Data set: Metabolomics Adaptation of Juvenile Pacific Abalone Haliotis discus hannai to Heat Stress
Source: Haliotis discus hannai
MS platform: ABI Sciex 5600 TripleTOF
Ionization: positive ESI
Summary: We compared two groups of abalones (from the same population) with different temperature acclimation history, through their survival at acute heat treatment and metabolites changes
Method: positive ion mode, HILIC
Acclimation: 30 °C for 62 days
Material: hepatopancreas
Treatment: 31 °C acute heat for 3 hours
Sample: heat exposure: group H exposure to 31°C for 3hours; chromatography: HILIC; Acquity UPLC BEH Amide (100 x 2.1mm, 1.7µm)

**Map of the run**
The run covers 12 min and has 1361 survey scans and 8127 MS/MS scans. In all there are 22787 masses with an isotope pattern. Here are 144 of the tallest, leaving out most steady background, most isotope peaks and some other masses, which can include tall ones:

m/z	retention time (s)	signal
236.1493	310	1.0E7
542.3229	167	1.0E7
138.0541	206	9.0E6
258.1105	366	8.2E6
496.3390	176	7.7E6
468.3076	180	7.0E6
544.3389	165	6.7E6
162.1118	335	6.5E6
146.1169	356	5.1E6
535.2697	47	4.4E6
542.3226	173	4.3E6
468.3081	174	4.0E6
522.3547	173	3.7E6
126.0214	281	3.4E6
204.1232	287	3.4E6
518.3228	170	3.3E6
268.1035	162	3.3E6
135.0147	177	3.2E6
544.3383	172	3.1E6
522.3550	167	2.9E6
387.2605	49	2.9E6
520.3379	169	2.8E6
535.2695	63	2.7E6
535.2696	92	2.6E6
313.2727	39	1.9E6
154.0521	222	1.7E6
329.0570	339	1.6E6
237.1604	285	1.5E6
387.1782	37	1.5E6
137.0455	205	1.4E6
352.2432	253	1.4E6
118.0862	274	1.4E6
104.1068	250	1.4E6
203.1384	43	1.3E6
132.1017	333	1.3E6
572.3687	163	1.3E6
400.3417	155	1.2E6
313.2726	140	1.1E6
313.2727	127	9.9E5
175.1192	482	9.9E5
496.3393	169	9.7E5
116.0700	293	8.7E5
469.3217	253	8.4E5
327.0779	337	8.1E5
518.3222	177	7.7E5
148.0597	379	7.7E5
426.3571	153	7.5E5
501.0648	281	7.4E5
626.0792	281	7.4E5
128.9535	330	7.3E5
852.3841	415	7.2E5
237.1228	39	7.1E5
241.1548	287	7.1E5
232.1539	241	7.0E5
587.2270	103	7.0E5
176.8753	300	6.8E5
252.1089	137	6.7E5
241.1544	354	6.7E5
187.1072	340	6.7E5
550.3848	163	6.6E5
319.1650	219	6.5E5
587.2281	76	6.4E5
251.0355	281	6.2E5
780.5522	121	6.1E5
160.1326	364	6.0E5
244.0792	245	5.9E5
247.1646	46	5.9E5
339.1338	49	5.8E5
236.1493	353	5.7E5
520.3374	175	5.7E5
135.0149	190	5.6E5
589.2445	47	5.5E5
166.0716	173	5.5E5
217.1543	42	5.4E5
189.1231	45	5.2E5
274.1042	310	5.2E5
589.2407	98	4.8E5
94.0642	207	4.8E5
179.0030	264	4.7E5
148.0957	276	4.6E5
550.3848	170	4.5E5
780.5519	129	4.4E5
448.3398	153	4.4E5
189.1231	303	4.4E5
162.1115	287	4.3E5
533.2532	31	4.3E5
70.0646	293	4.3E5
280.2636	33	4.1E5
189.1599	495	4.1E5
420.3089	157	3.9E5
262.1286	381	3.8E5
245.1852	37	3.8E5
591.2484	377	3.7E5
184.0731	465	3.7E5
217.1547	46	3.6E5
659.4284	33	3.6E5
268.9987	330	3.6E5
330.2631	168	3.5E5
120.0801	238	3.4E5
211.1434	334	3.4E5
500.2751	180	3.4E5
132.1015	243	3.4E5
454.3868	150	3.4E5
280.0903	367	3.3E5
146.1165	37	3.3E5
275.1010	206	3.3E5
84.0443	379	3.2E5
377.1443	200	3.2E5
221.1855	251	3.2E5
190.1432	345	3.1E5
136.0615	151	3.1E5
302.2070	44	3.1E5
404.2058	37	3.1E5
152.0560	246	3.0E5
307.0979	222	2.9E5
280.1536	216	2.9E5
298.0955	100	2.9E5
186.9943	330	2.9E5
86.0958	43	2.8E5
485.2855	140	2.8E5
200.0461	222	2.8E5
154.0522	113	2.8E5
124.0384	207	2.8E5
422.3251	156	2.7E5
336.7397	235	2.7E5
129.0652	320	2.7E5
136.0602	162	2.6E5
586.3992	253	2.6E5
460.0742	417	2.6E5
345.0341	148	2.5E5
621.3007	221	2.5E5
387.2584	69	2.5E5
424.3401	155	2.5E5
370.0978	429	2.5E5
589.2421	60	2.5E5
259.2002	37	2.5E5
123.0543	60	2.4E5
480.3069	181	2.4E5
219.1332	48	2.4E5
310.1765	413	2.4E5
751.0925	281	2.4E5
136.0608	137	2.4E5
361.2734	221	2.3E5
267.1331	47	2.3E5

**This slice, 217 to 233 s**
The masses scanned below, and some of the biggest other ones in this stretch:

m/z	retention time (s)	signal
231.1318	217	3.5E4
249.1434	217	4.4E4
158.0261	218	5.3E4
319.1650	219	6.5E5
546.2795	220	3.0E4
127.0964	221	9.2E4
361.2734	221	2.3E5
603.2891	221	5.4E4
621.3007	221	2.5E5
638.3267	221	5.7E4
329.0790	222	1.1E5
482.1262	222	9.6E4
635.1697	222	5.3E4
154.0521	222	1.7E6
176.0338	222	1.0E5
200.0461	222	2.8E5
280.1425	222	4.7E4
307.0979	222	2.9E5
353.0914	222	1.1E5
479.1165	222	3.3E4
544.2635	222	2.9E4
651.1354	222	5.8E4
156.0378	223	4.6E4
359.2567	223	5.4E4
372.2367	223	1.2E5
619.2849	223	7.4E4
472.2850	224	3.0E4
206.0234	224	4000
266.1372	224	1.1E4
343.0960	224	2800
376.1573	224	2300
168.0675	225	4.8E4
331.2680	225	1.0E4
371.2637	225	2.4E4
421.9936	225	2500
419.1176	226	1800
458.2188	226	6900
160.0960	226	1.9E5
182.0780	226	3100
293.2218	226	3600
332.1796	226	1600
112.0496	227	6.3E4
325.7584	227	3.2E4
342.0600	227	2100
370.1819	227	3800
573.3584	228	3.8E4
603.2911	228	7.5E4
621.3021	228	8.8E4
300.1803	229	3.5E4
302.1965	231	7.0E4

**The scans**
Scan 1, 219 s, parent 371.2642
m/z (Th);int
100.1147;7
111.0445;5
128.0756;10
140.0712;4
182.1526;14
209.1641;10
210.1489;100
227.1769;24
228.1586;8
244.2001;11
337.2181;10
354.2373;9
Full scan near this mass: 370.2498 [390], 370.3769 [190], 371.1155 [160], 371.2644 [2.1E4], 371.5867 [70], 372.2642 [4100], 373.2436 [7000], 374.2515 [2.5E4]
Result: Tentatively N'-[6-[(6-amino-6-oxohexanoyl)amino]hexyl]hexanediamide, NC(=O)CCCCC(=O)NCCCCCCNC(=O)CCCCC(N)=O or a related isomer (C18H34N4O4, [M+H]+).
Chance of each structure for C18H34N4O4 [M+H]+: N'-[6-[(6-amino-6-oxohexanoyl)amino]hexyl]hexanediamide, NC(=O)CCCCC(=O)NCCCCCCNC(=O)CCCCC(N)=O (0.44) | not listed (0.56)
Peak formulas, by exact mass: 111.0445 C6H7O2+ | 140.0712 C7H10NO2+ | 209.1641 C7H21N4O3+ | 227.1769 C12H23N2O2+

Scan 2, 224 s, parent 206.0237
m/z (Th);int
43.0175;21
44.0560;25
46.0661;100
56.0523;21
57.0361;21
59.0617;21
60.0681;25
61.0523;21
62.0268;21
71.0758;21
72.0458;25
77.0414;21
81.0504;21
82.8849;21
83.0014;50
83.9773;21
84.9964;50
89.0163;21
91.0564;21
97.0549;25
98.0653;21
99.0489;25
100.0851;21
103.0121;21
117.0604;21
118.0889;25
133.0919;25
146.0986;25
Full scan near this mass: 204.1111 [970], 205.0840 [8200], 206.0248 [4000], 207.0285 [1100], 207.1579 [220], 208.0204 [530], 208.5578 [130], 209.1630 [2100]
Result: Low-mass fragments fit 72.0458 C3H6NO+, 59.0617 C2H7N2+, 46.0661 C2H8N+, 43.0175 C2H3O+.

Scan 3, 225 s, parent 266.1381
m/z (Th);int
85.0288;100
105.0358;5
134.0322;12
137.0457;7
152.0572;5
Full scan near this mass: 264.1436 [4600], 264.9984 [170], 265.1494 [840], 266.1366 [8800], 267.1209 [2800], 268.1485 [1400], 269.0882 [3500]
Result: Best ion formula, uncertain: C14H20NO4+. This spectrum alone may not be enough to confirm it.
Peak formulas, by exact mass: 85.0288 C4H5O2+ | 105.0358 C7H5O+

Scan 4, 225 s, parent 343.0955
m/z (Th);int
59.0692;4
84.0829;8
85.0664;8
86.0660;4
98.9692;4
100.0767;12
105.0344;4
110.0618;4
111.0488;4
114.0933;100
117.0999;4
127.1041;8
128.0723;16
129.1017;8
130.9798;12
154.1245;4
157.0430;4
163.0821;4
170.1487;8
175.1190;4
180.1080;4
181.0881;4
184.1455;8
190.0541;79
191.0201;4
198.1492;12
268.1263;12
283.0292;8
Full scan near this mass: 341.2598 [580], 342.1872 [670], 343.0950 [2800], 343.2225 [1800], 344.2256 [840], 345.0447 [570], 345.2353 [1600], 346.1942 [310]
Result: Low-mass fragments fit 84.0829 C5H10N+.

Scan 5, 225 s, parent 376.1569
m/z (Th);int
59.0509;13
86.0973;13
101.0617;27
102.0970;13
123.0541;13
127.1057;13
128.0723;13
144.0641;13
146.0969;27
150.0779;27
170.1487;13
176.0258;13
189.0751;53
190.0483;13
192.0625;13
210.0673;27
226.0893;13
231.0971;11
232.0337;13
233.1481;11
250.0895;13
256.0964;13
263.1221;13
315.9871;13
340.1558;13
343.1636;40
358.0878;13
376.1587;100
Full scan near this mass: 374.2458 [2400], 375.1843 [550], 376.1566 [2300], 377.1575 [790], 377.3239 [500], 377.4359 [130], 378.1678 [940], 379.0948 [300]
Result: Low-mass fragments fit 101.0617 C5H9O2+, 86.0973 C5H12N+, 59.0509 C3H7O+. Possible markers: 86.0973 (leucine or isoleucine immonium). Ranked ion formulas (unconfirmed): C20H26NO4S+ 0.47.

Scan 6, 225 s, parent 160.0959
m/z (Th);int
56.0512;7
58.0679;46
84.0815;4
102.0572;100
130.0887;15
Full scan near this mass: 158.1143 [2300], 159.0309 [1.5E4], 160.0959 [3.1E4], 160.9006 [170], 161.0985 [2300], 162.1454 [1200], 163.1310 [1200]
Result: Ion formula C7H14NO3+; adduct and structure open.
Peak formulas, by exact mass: 56.0512 C3H6N+ | 84.0815 C5H10N+ | 102.0572 C4H8NO2+ | 130.0887 C6H12NO2+

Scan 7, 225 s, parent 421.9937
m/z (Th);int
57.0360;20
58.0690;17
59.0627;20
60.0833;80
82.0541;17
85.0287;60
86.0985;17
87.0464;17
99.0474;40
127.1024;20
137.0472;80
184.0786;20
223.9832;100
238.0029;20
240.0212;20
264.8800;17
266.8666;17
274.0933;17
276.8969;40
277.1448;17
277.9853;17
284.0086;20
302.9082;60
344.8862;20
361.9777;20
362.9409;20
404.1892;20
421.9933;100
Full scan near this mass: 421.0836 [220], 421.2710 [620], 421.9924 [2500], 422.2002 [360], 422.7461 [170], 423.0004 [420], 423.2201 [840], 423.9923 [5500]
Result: Losses from the precursor: C2H4O2 to 361.9777. Low-mass fragments fit 86.0985 C5H12N+. Possible markers: 86.0985 (leucine or isoleucine immonium).

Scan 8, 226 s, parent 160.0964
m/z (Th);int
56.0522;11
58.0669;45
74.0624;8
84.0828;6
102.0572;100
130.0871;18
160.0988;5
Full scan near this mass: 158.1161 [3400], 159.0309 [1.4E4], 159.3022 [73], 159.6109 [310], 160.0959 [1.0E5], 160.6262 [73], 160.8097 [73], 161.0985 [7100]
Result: Ion formula C7H14NO3+; adduct and structure open. Likely class: Carboxylic acids and derivatives.
Peak formulas, by exact mass: 58.0669 C3H8N+ | 84.0828 C5H10N+ | 102.0572 C4H8NO2+ | 130.0871 C6H12NO2+ | 160.0988 C7H14NO3+ precursor

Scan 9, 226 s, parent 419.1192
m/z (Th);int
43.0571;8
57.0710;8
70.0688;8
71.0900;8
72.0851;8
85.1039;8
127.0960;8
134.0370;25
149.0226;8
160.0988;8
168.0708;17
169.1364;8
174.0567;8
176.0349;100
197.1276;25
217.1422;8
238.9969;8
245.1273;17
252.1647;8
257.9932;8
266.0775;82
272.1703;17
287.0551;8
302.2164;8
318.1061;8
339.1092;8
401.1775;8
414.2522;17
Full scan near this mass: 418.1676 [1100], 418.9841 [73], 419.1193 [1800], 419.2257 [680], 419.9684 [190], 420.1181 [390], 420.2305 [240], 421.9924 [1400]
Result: Low-mass fragments fit 169.1364 C9H17N2O+, 57.0710 C4H9+.

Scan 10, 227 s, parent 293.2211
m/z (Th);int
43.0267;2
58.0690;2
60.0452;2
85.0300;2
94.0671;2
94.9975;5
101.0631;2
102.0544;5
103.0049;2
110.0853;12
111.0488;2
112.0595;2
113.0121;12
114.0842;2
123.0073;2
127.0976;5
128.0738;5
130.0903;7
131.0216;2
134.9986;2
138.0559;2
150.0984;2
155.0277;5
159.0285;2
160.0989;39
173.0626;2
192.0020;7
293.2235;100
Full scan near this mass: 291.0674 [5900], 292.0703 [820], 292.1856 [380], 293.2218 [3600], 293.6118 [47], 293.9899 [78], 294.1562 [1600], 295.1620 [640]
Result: Low-mass fragments fit 102.0544 C4H8NO2+, 85.0300 C4H5O2+, 60.0452 C2H6NO+.

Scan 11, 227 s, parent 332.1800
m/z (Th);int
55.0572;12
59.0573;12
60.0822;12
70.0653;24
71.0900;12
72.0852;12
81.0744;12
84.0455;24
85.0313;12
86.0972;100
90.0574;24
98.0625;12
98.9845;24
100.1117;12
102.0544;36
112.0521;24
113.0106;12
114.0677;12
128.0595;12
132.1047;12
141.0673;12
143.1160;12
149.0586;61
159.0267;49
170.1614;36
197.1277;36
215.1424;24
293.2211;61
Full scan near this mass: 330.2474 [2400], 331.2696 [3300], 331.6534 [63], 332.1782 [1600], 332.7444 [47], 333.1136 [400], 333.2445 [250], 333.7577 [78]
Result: Best ion formula, uncertain: C14H26N3O6+. This spectrum alone may not be enough to confirm it.

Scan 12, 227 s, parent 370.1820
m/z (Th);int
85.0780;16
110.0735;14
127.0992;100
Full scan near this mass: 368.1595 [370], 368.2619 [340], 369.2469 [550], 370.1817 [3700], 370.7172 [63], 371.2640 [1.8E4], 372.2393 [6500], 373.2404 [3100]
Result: Ion formula C16H29NNaO7+; adduct and structure open. This ion alone may not settle the call.

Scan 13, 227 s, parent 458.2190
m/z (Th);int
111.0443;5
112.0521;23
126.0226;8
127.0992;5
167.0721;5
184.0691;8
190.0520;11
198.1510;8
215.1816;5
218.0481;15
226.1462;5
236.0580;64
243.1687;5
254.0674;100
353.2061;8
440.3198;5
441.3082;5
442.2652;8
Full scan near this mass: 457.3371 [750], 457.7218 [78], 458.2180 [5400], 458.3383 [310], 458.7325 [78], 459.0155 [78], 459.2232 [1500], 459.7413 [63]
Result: Ranked ion formulas (unconfirmed): C22H36NO7S+ 0.13.

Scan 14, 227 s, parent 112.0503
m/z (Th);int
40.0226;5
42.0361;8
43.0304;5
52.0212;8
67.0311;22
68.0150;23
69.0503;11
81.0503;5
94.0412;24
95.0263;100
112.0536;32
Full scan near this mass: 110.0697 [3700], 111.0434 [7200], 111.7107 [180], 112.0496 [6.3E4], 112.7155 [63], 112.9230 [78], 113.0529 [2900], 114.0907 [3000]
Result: C4H5N3O, seen as [M+H]+. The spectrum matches Cytosine, N=c1ccnc(O)[nH]1 (MSI level 2).
Peak formulas, by exact mass: 67.0311 C3H3N2+ | 68.0150 C3H2NO+ | 94.0412 C4H4N3+ | 95.0263 C4H3N2O+

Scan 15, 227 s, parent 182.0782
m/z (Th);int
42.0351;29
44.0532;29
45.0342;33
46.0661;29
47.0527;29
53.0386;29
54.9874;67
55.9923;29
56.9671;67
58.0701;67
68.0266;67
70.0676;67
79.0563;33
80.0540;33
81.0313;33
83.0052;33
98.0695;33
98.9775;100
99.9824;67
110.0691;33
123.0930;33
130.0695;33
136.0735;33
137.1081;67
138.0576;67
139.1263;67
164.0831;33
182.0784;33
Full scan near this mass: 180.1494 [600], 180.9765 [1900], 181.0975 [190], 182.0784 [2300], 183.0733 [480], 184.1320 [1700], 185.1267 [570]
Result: Ion formula C7H13NNaO3+; adduct and structure open. This ion alone may not settle the call. Much of the strong signal is not assigned to this ion.

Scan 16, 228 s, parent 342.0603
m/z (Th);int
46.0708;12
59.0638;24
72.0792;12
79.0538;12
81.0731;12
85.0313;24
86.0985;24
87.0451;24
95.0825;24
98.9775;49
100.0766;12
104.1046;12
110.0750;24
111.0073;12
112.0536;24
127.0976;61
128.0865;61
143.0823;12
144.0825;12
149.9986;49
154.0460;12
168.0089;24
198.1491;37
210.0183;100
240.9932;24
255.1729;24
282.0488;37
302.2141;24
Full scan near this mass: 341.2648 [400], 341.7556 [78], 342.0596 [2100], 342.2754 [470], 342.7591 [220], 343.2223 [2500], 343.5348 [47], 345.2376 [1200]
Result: Low-mass fragments fit 144.0825 C10H10N+, 87.0451 C4H7O2+, 86.0985 C5H12N+. Possible markers: 86.0985 (leucine or isoleucine immonium).

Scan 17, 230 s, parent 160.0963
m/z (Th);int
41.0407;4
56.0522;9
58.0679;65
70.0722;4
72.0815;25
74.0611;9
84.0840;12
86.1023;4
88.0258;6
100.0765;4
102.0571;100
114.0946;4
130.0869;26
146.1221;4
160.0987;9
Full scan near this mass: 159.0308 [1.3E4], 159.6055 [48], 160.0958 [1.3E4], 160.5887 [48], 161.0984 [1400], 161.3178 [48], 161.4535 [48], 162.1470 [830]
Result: Ion formula C7H14NO3+; adduct and structure open. Likely class: Carboxylic acids and derivatives.
Peak formulas, by exact mass: 72.0815 C4H10N+ | 74.0611 C3H8NO+ | 100.0765 C5H10NO+ | 102.0571 C4H8NO2+ | 130.0869 C6H12NO2+ | 160.0987 C7H14NO3+ precursor

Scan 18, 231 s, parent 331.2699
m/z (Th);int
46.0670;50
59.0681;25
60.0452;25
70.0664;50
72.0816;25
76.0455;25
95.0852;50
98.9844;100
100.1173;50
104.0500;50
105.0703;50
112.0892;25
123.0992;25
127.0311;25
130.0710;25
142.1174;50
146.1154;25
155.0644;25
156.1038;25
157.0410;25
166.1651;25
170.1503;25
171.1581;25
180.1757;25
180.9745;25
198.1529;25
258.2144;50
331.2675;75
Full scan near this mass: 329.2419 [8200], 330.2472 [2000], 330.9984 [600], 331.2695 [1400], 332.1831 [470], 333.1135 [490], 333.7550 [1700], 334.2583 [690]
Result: Low-mass fragments fit 72.0816 C4H10N+, 70.0664 C4H8N+, 60.0452 C2H6NO+, 46.0670 C2H8N+. Possible markers: 70.0664 (proline immonium).

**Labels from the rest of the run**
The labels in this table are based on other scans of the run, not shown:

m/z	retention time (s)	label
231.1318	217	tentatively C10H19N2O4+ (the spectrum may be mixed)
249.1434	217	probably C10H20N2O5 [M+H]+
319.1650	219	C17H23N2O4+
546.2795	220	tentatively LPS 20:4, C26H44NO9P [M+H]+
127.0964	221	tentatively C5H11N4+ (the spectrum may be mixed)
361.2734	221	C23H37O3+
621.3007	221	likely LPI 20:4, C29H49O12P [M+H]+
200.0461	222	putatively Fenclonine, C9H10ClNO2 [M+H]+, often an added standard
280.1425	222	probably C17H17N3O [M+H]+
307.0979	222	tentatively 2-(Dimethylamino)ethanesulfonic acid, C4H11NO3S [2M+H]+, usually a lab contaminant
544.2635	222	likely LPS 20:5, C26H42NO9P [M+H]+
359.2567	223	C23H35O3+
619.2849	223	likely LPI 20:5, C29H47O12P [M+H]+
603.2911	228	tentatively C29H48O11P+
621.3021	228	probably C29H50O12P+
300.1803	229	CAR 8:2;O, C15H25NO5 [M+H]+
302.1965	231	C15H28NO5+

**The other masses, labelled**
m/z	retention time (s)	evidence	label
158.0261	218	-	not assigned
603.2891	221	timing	probably [M+H-H2O]+ of the molecule that gives 621.3007 (likely LPI 20:4)
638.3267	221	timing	probably [M+NH4]+ of the molecule that gives 621.3007 (likely LPI 20:4)
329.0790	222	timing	probably [2M+Na]+ of the molecule that gives 307.0979 (tentatively 2-(Dimethylamino)ethanesulfonic acid), usually a lab contaminant
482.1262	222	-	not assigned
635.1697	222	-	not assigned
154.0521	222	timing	probably [M+H]+ of the molecule that gives 307.0979 (tentatively 2-(Dimethylamino)ethanesulfonic acid), usually a lab contaminant
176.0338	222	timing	probably [M+Na]+ of the molecule that gives 307.0979 (tentatively 2-(Dimethylamino)ethanesulfonic acid), usually a lab contaminant
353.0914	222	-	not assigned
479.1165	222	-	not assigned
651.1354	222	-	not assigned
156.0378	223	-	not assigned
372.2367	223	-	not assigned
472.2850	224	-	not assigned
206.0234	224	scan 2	not assigned
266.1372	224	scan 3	tentatively C14H20NO4+
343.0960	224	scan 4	not assigned
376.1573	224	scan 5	not assigned
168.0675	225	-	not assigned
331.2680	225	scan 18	not assigned
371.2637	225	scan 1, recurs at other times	tentatively N'-[6-[(6-amino-6-oxohexanoyl)amino]hexyl]hexanediamide or an isomer, C18H34N4O4 [M+H]+, usually a lab contaminant (perhaps background, or a peak's tail)
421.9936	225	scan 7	not assigned
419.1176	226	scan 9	not assigned
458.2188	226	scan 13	not assigned
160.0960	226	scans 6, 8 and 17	C7H14NO3+
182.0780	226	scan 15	probably C7H13NNaO3+ (the spectrum may be mixed)
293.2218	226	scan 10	not assigned
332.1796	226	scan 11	tentatively C14H26N3O6+
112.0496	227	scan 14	putatively Cytosine, C4H5N3O [M+H]+
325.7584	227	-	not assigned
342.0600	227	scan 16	not assigned
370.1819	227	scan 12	probably C16H29NNaO7+
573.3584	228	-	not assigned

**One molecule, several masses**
- At 221 s, 3 masses probably come from one molecule, likely LPI 20:4 (C29H49O12P): 621.3007 [M+H]+, 638.3267 [M+NH4]+ and 603.2891 [M+H-H2O]+.
- At 222 s, 4 masses probably come from one molecule, tentatively 2-(Dimethylamino)ethanesulfonic acid (C4H11NO3S), usually a lab contaminant: 307.0979 [2M+H]+, 154.0521 [M+H]+, 176.0338 [M+Na]+ and 329.0790 [2M+Na]+.